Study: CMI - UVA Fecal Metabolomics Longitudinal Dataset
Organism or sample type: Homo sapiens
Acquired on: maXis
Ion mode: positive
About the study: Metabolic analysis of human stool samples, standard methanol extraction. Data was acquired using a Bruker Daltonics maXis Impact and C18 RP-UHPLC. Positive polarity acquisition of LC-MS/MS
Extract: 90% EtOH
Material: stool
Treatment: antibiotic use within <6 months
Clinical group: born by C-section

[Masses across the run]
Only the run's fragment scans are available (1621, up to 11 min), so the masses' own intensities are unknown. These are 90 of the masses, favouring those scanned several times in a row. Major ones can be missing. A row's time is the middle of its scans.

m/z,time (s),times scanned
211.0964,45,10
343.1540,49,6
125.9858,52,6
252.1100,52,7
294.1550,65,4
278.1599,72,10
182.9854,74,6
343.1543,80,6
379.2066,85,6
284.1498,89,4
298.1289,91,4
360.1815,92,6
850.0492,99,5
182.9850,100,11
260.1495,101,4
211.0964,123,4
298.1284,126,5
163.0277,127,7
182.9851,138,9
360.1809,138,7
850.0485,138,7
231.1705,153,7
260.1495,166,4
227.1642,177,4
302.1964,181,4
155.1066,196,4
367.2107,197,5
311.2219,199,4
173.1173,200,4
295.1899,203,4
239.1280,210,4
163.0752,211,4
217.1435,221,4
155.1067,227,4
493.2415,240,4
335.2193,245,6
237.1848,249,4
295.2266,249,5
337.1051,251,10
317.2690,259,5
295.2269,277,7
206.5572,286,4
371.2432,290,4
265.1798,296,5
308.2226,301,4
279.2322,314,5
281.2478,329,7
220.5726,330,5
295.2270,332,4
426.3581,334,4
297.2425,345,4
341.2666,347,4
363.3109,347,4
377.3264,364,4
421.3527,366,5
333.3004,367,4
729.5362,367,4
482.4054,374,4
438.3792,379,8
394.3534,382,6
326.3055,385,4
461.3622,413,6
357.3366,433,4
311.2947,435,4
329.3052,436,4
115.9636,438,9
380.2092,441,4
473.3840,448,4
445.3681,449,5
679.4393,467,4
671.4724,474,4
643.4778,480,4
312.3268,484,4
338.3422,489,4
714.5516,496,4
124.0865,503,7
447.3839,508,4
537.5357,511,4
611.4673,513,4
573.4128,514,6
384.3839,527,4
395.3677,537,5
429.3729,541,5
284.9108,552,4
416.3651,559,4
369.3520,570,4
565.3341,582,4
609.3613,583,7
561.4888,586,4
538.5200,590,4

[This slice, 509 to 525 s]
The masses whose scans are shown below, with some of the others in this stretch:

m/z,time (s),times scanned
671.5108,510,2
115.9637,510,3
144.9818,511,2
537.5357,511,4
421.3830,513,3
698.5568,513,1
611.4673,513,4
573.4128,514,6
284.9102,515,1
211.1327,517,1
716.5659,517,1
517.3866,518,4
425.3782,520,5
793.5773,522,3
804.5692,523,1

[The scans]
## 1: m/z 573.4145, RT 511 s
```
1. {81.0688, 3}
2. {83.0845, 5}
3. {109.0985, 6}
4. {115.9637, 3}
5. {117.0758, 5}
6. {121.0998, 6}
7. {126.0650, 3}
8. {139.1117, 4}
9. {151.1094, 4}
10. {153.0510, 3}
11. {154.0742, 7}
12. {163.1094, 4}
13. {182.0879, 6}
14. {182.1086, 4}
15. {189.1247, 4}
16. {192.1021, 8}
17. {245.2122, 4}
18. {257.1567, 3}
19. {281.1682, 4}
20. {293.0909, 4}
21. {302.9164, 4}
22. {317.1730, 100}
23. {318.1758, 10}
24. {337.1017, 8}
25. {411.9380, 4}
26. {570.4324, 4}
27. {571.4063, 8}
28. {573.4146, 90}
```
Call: Tentative composition C33H58NaO6+. This scan alone may not settle the call.

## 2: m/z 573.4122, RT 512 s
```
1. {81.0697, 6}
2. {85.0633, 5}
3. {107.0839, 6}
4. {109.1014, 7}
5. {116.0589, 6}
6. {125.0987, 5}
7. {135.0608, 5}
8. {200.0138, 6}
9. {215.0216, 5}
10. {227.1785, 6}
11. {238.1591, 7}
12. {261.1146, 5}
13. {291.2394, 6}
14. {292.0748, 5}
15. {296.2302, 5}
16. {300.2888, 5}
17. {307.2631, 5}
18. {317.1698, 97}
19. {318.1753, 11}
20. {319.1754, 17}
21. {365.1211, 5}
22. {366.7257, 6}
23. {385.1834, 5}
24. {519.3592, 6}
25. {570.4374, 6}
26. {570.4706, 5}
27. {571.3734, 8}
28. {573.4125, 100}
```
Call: Tentative composition C33H58NaO6+. This scan alone may not settle the call.

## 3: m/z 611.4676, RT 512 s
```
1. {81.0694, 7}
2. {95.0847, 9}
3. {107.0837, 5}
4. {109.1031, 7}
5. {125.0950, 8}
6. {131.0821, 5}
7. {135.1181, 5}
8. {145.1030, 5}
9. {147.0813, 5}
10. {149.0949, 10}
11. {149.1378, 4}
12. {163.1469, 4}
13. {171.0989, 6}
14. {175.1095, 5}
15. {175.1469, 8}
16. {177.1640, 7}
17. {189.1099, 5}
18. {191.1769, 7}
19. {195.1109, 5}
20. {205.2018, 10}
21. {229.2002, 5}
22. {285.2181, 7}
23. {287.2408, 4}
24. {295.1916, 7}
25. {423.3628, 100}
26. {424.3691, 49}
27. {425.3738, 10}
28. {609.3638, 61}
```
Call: Tentative composition C39H63O5+. Confidence 0.89.
Annotated peaks: 81.0694: C6H9+; 95.0847: C7H11+; 125.0950: C8H13O+; 149.0949: C10H13O+; 163.1469: C12H19+; 175.1469: C13H19+; 177.1640: C13H21+; 423.3628: C30H47O+

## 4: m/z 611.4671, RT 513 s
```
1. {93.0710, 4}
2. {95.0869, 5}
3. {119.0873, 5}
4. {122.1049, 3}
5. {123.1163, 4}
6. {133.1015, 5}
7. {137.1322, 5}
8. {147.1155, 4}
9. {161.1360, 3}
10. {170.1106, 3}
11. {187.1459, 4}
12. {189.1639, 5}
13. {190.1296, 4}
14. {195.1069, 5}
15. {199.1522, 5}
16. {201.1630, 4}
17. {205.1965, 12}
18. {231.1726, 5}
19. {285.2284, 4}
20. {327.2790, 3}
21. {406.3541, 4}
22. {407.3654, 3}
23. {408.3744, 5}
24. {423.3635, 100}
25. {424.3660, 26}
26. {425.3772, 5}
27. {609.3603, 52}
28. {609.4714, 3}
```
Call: Ion formula C39H63O5+; adduct and structure open.

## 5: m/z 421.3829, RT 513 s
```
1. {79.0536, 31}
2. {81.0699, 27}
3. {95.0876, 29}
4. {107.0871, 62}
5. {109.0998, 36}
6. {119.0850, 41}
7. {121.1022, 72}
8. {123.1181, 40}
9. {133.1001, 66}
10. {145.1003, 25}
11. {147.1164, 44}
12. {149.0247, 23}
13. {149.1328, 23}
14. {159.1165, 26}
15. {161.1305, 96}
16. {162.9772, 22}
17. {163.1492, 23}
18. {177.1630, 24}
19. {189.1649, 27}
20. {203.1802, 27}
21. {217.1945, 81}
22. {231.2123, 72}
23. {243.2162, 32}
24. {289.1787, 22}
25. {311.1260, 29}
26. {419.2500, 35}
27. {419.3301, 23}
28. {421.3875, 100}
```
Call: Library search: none. Formula: undetermined. Low-mass fragments fit 159.1165 C12H15+, 149.1328 C11H17+, 147.1164 C11H15+, 119.0850 C9H11+, 81.0699 C6H9+, 79.0536 C6H7+.

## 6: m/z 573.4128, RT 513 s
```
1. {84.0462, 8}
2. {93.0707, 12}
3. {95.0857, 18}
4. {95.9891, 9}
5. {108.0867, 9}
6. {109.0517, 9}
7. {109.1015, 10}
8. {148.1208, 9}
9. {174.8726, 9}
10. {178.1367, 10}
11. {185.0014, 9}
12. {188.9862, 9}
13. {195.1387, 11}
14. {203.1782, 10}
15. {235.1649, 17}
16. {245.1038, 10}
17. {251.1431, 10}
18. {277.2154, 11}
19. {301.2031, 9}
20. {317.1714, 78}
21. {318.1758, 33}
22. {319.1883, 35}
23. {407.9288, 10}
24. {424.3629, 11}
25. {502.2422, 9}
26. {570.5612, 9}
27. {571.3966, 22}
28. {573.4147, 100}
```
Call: Tentative composition C33H58NaO6+.

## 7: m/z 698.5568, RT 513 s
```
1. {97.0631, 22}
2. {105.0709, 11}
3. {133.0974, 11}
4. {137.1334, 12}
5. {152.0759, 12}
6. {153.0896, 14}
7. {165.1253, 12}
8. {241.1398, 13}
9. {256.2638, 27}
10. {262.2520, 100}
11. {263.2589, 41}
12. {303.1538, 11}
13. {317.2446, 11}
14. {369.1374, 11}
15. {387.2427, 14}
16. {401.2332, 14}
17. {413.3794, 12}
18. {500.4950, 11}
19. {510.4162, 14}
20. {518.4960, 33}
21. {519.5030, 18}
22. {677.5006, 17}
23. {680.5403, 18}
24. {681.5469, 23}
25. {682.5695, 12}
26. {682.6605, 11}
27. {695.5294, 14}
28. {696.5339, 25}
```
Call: Ion C40H76NO8+, likely [M+H]+ of C40H75NO8; structure open.

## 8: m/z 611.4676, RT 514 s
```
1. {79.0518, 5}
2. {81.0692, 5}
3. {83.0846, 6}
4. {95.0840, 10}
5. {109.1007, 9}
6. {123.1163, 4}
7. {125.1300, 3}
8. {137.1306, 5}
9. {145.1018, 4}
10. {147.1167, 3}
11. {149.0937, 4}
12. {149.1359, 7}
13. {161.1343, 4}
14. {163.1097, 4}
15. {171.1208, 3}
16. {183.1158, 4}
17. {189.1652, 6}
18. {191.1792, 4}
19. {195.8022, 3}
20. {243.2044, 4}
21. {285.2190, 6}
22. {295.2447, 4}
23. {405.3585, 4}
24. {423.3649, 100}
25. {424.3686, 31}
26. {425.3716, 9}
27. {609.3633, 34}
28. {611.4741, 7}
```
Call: Ion formula C39H63O5+; adduct and structure open.

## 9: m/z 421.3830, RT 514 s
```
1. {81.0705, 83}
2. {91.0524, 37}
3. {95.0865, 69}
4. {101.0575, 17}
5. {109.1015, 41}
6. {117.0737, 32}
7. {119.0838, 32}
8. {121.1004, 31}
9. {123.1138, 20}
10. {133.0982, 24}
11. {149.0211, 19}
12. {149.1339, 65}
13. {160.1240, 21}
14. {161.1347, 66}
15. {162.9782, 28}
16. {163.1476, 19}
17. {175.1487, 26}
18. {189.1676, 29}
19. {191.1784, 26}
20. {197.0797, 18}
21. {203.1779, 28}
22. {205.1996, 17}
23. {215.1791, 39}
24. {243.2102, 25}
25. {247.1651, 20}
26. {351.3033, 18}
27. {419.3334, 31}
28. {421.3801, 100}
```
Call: Tentative composition C31H49+.

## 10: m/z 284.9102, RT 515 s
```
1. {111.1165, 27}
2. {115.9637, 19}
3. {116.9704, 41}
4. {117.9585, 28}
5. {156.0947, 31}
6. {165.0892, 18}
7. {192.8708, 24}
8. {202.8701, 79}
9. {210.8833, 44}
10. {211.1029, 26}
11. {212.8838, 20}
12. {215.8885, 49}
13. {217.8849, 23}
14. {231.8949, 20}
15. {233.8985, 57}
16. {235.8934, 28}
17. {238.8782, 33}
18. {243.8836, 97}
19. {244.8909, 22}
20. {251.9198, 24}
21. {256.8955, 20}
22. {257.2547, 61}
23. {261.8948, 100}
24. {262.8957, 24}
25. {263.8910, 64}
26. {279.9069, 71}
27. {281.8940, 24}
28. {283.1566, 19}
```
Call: Likely inorganic or metal-containing ion. Confidence 0.65.

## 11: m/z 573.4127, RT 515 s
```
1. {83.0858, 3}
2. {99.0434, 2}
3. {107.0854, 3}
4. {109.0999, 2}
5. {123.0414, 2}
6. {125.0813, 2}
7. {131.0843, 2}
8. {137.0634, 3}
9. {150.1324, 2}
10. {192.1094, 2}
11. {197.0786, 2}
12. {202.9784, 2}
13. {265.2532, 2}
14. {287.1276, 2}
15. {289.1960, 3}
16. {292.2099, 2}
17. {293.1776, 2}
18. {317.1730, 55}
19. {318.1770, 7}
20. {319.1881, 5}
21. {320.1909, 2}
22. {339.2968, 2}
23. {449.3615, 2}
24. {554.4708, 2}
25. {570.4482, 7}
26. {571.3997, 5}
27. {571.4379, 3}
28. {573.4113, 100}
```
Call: Tentative composition C33H58NaO6+.

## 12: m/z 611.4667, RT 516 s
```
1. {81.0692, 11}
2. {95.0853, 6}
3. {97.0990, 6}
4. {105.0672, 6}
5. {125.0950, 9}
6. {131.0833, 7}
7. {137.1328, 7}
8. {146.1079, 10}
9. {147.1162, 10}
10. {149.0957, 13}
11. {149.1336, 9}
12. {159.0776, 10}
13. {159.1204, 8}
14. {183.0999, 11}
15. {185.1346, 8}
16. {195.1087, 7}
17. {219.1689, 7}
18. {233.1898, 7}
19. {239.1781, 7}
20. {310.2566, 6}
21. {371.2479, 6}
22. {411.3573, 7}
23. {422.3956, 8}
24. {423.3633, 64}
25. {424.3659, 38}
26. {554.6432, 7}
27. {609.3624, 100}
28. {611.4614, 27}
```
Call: Ion formula C39H63O5+; adduct and structure open. This scan alone may not settle the call.

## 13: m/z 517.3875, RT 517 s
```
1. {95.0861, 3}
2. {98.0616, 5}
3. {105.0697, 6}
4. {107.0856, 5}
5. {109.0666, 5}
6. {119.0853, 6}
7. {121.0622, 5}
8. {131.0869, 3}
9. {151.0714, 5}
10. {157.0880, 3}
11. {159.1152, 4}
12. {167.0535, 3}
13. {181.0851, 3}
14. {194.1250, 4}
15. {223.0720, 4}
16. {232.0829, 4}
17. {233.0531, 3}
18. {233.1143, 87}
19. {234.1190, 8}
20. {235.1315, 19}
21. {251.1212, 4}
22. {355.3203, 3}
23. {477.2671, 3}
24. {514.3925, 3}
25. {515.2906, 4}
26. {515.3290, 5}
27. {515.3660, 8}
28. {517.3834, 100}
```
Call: Ion C30H54NaO5+, likely [M+Na]+ of C30H54O5; structure open. This scan alone may not settle the call. Confidence 0.72.
Annotated peaks: 105.0697: C8H9+; 107.0856: C8H11+; 119.0853: C9H11+; 121.0622: C6H10NaO+; 181.0851: C10H13O3+; 233.1143: C12H18NaO3+; 235.1315: C14H19O3+; 517.3834: C30H54NaO5+ (precursor)

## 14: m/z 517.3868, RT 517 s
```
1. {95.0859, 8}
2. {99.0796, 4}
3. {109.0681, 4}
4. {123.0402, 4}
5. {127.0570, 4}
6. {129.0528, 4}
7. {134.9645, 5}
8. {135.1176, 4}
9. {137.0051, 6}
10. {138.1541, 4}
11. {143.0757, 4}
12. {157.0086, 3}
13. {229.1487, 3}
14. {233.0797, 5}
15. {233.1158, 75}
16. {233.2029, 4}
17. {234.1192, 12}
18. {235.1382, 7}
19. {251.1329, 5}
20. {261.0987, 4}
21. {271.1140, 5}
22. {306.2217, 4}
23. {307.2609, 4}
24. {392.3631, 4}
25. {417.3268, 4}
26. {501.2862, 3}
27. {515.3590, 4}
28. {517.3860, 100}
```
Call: Ion formula C30H54NaO5+; adduct and structure open. This scan alone may not settle the call.

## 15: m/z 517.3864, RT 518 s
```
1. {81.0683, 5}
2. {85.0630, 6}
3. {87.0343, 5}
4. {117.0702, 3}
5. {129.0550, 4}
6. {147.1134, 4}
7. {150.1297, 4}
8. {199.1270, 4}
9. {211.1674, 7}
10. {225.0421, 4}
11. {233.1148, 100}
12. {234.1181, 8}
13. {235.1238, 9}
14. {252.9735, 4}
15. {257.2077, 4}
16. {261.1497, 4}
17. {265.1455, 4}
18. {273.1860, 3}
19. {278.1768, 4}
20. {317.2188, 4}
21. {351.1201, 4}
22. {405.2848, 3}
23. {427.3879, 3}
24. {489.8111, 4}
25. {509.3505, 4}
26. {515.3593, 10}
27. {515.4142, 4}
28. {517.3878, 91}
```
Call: Ion C30H54NaO5+, likely [M+Na]+ of C30H54O5; structure open. This scan alone may not settle the call. Confidence 0.82.
Annotated peaks: 211.1674: C11H24NaO2+; 233.1148: C12H18NaO3+; 517.3878: C30H54NaO5+ (precursor)

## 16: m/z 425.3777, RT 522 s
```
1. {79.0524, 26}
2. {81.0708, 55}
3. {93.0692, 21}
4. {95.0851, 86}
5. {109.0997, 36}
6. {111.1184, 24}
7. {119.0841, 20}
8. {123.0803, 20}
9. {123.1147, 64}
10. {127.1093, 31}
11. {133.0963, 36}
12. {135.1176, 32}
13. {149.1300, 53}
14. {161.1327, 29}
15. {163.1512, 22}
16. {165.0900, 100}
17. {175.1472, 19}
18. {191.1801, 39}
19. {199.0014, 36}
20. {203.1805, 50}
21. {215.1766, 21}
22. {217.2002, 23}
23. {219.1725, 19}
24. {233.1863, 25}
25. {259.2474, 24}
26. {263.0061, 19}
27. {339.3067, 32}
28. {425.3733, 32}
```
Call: Ion formula C30H49O+; adduct and structure open. Some main peaks are unassigned, so the spectrum may be mixed.

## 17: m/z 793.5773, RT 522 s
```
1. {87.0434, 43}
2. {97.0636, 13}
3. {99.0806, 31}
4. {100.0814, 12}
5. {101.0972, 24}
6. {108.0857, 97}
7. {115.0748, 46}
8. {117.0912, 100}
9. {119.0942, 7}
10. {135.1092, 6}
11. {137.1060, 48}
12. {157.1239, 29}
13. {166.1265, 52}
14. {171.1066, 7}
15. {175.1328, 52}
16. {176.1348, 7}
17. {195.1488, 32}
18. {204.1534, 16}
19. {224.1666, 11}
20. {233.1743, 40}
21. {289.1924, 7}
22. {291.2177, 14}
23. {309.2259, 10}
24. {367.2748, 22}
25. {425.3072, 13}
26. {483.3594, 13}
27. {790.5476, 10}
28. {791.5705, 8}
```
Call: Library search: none. Formula: undetermined. Low-mass fragments fit 117.0912 C6H13O2+, 115.0748 C6H11O2+, 99.0806 C6H11O+, 87.0434 C4H7O2+.

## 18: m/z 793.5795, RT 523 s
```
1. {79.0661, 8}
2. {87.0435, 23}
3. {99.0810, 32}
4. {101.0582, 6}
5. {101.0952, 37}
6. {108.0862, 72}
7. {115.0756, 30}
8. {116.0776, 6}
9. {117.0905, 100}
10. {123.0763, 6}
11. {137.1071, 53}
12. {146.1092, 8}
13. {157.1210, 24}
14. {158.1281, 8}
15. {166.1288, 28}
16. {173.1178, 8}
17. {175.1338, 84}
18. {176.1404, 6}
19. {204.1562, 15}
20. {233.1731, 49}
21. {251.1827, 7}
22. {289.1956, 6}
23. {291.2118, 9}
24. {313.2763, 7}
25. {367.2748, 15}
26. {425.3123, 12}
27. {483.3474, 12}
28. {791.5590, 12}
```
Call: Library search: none. Formula: undetermined. Low-mass fragments fit 158.1281 C7H16N3O+, 137.1071 C8H13N2+, 117.0905 C6H13O2+, 115.0756 C6H11O2+, 87.0435 C4H7O2+.

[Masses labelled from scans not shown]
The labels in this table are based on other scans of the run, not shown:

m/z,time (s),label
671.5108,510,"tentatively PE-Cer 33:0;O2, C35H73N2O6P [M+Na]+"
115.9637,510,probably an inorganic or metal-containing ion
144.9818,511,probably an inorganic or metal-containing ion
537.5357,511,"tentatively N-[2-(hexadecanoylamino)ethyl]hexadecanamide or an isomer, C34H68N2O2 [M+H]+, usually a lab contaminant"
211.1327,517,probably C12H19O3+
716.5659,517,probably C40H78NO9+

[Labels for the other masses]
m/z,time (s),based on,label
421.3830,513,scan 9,tentatively C31H49+
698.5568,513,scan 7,probably C40H75NO8 [M+H]+
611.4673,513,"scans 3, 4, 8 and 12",tentatively C39H63O5+
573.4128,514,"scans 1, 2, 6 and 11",tentatively C33H58NaO6+
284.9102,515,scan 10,probably an inorganic or metal-containing ion
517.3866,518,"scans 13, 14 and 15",probably C30H54O5 [M+Na]+
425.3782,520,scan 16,probably C30H49O+ (the spectrum may be mixed)
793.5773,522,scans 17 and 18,unlabelled
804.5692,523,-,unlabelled